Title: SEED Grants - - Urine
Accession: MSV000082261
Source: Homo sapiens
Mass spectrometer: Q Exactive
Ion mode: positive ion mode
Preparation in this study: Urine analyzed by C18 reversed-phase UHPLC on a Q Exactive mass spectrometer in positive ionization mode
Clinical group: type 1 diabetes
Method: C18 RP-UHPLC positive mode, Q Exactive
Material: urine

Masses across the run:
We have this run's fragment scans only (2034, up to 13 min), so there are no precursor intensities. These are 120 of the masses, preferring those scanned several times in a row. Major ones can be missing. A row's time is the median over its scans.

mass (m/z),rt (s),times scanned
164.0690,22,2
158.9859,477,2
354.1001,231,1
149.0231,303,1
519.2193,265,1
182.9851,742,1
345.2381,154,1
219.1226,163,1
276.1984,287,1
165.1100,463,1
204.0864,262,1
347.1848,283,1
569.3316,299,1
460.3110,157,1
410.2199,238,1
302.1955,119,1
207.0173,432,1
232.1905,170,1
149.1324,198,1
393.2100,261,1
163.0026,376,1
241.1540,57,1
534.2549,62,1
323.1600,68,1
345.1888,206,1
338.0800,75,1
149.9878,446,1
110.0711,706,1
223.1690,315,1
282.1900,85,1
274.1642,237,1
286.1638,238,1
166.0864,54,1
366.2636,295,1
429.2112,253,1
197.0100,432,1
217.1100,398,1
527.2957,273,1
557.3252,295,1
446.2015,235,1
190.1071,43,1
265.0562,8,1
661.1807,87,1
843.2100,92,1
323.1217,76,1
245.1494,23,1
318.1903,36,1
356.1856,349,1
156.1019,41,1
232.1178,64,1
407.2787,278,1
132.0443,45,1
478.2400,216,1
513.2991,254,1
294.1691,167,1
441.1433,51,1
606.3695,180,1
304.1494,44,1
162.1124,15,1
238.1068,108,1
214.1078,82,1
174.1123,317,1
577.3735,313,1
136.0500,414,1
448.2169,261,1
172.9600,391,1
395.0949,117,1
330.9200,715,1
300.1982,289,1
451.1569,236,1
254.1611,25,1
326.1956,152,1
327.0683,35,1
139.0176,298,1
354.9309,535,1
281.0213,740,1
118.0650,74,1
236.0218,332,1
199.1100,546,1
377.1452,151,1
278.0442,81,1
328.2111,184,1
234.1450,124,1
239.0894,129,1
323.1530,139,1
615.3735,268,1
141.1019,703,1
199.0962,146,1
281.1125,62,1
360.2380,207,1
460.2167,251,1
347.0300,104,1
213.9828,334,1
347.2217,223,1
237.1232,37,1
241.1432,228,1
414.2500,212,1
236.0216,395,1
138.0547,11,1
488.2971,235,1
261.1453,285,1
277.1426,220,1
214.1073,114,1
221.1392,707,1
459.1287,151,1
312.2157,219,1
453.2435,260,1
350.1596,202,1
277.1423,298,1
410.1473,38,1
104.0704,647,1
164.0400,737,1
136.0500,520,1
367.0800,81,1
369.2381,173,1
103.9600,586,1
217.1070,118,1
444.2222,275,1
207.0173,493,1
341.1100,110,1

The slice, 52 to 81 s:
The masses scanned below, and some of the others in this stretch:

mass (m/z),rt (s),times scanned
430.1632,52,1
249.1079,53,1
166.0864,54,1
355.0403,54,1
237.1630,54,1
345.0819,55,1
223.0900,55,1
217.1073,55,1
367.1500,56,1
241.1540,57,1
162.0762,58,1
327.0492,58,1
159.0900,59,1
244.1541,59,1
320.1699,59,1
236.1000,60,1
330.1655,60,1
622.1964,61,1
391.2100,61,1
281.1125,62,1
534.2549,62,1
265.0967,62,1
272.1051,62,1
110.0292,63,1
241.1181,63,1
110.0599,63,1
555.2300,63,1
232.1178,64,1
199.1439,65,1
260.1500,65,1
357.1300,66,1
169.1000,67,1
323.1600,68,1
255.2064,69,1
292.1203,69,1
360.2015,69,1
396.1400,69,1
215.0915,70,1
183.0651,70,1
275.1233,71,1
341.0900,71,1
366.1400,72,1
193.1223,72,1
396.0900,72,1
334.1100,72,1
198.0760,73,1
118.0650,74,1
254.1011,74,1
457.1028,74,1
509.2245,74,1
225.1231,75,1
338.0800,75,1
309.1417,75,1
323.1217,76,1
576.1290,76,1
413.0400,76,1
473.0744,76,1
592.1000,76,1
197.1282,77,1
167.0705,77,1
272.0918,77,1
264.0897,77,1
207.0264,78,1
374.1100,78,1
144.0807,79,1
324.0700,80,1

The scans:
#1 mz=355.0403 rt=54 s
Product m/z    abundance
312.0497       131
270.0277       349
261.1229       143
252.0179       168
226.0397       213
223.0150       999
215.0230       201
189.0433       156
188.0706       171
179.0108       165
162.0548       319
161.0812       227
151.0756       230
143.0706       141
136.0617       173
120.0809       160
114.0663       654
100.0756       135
Low-mass fragments fit 151.0756 C9H11O2+, 143.0706 C7H11O3+, 136.0617 C5H6N5+, 120.0809 C8H10N+, 114.0663 C4H8N3O+. No confident formula. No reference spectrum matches.

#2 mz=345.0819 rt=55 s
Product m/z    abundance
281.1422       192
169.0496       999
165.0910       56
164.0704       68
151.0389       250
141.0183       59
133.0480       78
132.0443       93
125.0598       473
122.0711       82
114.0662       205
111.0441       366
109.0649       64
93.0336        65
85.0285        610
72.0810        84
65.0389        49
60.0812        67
Likely formula C14H16O10 ([M+H]+, ion C14H17O10+). Confidence 0.94.
Candidates for C14H16O10 [M+H]+, with the chance of each:
  8% Vanillic acid glucuronide, COc1cc(C(=O)OC2OC(C(=O)O)C(O)C(O)C2O)ccc1O
  3% Vanillic acid 4-O-glucuronide, COc1cc(C(=O)O)ccc1OC1OC(C(=O)O)C(O)C(O)C1O
  89% none of these

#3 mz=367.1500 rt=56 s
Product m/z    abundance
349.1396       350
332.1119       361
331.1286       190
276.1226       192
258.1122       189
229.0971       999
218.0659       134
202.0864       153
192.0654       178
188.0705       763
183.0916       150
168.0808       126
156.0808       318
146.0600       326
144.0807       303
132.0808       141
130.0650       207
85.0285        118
Tentative: 1-beta-D-Glucopyranosyl-L-tryptophan (C17H22N2O7, [M+H]+), OC1C(O)C(O)C(CO)OC1n1cc(CC(N)C(=O)O)c2ccccc21, or a close isomer. Class: Nucleosides, nucleotides, and analogues > Nucleoside and nucleotide analogues.

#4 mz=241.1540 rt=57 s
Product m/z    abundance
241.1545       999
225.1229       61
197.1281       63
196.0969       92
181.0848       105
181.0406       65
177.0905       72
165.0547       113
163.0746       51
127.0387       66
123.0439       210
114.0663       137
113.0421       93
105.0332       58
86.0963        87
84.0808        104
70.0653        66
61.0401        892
Neutral losses: C2H7N to 196.0969. Tentative composition C12H21N2O3+. Confidence 0.59.

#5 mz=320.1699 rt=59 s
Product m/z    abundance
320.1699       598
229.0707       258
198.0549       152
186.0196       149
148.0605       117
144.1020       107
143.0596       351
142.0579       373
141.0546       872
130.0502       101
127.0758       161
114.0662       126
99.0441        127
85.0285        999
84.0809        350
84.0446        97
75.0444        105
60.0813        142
Likely formula C14H25NO7 ([M+H]+, ion C14H26NO7+). Confidence 0.76.

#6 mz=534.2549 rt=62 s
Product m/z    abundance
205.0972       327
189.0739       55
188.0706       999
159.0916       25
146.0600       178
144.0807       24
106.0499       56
The ion is C25H36N5O8+. Confidence 0.90.

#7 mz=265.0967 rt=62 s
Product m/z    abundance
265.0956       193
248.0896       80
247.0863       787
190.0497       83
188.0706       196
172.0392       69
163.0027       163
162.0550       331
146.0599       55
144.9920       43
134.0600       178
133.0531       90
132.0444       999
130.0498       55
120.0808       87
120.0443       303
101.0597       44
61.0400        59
Likely formula C16H12N2O2 ([M+H]+, ion C16H13N2O2+). Confidence 0.95.
Candidates for C16H12N2O2 [M+H]+, with the chance of each:
  11% 2-(3-oxo-1,2-dihydroindol-2-yl)-1,2-dihydroindol-3-one, O=C1c2ccccc2NC1C1Nc2ccccc2C1=O
  3% 1-(3-oxo-1,2-dihydroindol-2-yl)-2H-indol-3-one, O=C1CN(C2Nc3ccccc3C2=O)c2ccccc21
  86% none of these

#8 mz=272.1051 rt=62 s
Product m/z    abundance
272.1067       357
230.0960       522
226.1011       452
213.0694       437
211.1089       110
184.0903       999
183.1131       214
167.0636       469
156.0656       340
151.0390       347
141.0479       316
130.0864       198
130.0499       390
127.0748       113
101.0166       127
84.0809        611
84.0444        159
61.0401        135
Neutral losses: C2H2O to 230.0960, CH2O2 to 226.1011. Likely formula C11H17N3O3S ([M+H]+, ion C11H18N3O3S+). Confidence 0.73.

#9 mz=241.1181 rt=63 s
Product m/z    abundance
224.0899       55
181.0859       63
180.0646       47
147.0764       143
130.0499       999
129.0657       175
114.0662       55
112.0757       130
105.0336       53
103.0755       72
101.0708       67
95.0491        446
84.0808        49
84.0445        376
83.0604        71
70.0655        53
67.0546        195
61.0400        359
[M+H]+ of C11H16N2O4; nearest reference CC=CC=CC(=O)NC(CCC(N)=O)C(=O)O, or a close isomer.

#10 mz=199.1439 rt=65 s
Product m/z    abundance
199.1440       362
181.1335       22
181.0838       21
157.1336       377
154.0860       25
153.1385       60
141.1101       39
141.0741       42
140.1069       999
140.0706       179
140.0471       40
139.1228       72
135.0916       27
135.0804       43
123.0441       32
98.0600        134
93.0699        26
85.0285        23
The ion is C10H19N2O2+. Confidence 0.99.

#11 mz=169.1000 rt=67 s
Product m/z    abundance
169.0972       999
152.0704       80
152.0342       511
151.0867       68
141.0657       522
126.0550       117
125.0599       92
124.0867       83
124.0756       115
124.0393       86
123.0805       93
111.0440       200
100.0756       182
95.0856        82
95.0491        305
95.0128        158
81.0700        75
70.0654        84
Low-mass fragments fit 95.0856 C7H11+, 81.0700 C6H9+. No confident formula. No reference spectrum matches.

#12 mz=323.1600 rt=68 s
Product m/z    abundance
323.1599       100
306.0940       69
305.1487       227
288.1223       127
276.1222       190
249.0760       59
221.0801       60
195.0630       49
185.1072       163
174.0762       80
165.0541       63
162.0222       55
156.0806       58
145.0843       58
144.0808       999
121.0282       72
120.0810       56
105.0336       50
Likely formula C16H22N2O5 ([M+H]+, ion C16H23N2O5+). Confidence 0.96.

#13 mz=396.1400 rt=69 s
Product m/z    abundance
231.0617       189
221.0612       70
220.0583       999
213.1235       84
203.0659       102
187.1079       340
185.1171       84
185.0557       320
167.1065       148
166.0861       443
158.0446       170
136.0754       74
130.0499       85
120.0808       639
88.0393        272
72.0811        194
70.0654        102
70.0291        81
Likely formula C17H21N3O8 ([M+H]+, ion C17H22N3O8+). Confidence 0.97.
Candidates for C17H21N3O8 [M+H]+, with the chance of each:
  49% Asp-Asp-Phe, NC(CC(=O)O)C(=O)NC(CC(=O)O)C(=O)NC(Cc1ccccc1)C(=O)O
  51% none of these

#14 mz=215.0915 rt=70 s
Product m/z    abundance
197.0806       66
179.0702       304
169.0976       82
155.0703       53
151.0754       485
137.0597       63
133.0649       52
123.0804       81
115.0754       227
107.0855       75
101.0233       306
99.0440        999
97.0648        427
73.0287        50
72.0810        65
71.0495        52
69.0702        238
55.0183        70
The ion is C10H15O5+. Confidence 1.00.

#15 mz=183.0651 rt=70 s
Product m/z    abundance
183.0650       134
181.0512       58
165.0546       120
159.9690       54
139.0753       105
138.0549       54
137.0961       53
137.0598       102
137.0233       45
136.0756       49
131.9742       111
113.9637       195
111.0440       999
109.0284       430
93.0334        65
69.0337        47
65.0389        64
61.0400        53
Likely formula C9H10O4 ([M+H]+, ion C9H11O4+). Confidence 0.96.

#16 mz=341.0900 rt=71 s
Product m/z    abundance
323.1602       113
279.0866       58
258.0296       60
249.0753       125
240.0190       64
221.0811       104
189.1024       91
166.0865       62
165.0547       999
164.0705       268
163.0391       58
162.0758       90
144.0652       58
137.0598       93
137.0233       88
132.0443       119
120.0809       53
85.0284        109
Low-mass fragments fit 166.0865 C9H12NO2+, 144.0652 C6H10NO3+, 120.0809 C8H10N+, 85.0284 C4H5O2+. No confident formula. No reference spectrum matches.

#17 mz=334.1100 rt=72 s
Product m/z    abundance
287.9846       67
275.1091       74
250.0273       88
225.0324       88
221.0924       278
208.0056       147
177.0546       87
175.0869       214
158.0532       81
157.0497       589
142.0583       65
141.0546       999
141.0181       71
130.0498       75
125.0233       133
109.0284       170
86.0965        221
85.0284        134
Low-mass fragments fit 157.0497 C7H9O4+, 141.0546 C7H9O3+, 109.0284 C6H5O2+, 86.0965 C5H12N+, 85.0284 C4H5O2+. No confident formula. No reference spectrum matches.

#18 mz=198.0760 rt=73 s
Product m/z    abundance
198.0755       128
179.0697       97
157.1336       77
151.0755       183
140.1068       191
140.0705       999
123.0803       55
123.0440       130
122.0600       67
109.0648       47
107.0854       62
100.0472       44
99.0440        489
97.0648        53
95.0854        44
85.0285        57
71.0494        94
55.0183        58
Likely formula C9H11NO4 ([M+H]+, ion C9H12NO4+). Confidence 0.94.

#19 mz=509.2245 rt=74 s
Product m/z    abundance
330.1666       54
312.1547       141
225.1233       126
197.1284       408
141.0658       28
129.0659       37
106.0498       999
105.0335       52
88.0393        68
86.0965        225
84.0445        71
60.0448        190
Low-mass fragments fit 106.0498 C3H8NO3+, 88.0393 C3H6NO2+, 86.0965 C5H12N+, 84.0445 C4H6NO+, 60.0448 C2H6NO+. No confident formula. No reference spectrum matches.

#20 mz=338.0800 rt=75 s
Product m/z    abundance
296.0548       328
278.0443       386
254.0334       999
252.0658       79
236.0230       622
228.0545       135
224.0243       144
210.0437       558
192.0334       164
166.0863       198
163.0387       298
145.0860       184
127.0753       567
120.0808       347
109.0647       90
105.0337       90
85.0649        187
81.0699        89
Low-mass fragments fit 145.0860 C7H13O3+, 127.0753 C7H11O2+, 120.0808 C8H10N+, 109.0647 C7H9O+, 85.0649 C5H9O+. No confident formula. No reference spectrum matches.

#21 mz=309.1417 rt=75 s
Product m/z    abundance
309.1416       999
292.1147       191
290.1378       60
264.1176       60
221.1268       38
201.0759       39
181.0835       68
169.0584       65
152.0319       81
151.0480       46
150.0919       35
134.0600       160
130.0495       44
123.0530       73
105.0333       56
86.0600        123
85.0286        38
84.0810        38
Neutral losses: NH3 to 292.1147. Tentative composition C13H22N2NaO5+. Confidence 0.58.

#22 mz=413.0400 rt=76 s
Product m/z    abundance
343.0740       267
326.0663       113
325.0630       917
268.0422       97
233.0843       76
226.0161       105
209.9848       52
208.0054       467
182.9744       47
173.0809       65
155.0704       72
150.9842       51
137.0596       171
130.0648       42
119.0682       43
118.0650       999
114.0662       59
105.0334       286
Likely iron adduct ion: FeC18H17N2O6+. Confidence 0.65.

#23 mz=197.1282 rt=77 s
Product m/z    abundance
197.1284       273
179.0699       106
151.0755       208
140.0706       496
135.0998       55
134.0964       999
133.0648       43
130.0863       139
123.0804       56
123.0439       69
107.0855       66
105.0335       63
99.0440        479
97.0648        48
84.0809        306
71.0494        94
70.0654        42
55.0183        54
The ion is C10H17N2O2+. Confidence 0.99.

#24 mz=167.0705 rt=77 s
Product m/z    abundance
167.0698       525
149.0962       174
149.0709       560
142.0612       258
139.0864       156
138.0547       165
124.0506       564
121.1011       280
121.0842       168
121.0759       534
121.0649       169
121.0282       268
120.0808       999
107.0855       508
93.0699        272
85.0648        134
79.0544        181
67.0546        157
Neutral losses: CH2O2 to 121.0649, C2H6O to 121.0282, C2H2O3 to 93.0699. Low-mass fragments fit 124.0506 C5H6N3O+, 121.0759 C7H9N2+, 107.0855 C8H11+, 93.0699 C7H9+, 79.0544 C6H7+. No confident formula. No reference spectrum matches.

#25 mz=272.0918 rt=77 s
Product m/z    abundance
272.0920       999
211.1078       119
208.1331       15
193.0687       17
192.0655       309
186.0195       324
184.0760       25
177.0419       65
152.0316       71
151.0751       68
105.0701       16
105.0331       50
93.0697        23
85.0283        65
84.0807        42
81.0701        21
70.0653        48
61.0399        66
Likely formula C10H19NO4S ([M+Na]+, ion C10H19NNaO4S+). Confidence 0.87. Likely class: Carboxylic acids and derivatives.
Candidates for C10H19NO4S [M+Na]+, with the chance of each:
  38% N-acetylfelinine*, CC(=O)NC(CSC(C)(C)CCO)C(=O)O
  62% none of these

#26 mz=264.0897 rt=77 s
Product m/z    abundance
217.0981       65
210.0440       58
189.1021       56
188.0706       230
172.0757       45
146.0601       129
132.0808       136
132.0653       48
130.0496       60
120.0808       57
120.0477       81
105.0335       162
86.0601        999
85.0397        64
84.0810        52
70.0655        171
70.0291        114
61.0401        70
Low-mass fragments fit 132.0808 C9H10N+, 86.0601 C4H8NO+, 85.0397 C3H5N2O+, 70.0655 C4H8N+, 70.0291 C3H4NO+. Formula candidates: C13H15ClN3O+, score 0.80. The first would be C13H14ClN3O as [M+H]+. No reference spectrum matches.

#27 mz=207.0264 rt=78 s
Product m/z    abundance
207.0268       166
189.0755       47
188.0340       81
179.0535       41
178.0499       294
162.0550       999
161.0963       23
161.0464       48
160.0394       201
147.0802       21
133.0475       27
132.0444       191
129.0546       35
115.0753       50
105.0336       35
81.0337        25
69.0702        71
Tentative composition C8H8NaO5+. Another ion of the same compound would help confirm this. Much of the strong signal is not assigned to this ion.

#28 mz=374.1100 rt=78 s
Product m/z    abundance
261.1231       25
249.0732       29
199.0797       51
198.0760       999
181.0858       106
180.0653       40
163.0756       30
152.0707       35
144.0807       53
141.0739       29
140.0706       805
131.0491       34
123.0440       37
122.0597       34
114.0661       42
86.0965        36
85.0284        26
Low-mass fragments fit 144.0807 C10H10N+, 140.0706 C7H10NO2+. Formula candidates: C14H21N3O7P+, score 0.15. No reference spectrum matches.

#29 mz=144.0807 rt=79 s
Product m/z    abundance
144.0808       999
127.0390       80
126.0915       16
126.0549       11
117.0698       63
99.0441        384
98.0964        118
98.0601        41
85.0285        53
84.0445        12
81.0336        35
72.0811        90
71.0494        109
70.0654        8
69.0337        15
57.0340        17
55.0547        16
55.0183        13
Neutral losses: HCN to 117.0698. Tentative composition C10H10N+. A better scan would help confirm this.

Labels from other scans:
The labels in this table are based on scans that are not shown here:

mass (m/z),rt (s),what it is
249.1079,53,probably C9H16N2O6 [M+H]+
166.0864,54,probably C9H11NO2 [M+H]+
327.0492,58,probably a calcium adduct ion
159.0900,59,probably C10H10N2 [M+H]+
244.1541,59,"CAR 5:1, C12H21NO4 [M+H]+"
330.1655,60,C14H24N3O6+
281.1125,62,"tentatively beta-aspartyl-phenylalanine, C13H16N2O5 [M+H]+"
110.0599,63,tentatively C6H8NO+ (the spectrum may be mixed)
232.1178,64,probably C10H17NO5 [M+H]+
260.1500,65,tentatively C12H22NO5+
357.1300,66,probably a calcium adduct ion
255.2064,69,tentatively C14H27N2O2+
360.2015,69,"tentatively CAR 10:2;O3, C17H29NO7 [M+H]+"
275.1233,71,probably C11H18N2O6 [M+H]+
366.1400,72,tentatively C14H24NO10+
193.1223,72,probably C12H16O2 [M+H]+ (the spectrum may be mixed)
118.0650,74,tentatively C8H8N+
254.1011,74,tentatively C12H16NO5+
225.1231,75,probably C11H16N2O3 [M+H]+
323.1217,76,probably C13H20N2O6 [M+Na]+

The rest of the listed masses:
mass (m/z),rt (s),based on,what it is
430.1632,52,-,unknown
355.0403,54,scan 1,unknown
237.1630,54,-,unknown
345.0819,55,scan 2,probably C14H16O10 [M+H]+
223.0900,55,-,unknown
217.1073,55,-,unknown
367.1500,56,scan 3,"tentatively 1-beta-D-Glucopyranosyl-L-tryptophan or an isomer, C17H22N2O7 [M+H]+"
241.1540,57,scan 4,tentatively C12H21N2O3+
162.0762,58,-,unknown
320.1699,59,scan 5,probably C14H25NO7 [M+H]+
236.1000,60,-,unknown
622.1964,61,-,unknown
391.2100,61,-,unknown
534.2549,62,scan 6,C25H36N5O8+
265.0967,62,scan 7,probably C16H12N2O2 [M+H]+
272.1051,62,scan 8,probably C11H17N3O3S [M+H]+
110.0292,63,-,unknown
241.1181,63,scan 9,"tentatively CC=CC=CC(=O)NC(CCC(N)=O)C(=O)O or an isomer, C11H16N2O4 [M+H]+"
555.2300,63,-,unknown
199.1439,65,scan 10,C10H19N2O2+
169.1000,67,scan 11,unknown
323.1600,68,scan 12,probably C16H22N2O5 [M+H]+
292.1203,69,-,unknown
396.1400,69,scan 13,probably C17H21N3O8 [M+H]+
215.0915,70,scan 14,C10H15O5+
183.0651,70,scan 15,probably C9H10O4 [M+H]+
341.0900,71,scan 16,unknown
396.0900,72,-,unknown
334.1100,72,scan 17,unknown
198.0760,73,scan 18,probably C9H11NO4 [M+H]+
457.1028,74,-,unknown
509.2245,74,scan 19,unknown
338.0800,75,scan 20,unknown
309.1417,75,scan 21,tentatively C13H22N2NaO5+
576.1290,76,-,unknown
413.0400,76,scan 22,probably an iron adduct ion
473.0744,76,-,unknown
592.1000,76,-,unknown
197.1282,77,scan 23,C10H17N2O2+
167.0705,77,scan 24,unknown
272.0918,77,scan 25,probably C10H19NO4S [M+Na]+
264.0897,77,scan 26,unknown
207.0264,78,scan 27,tentatively C8H8NaO5+ (the spectrum may be mixed)
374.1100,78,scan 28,unknown
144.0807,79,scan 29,tentatively C10H10N+
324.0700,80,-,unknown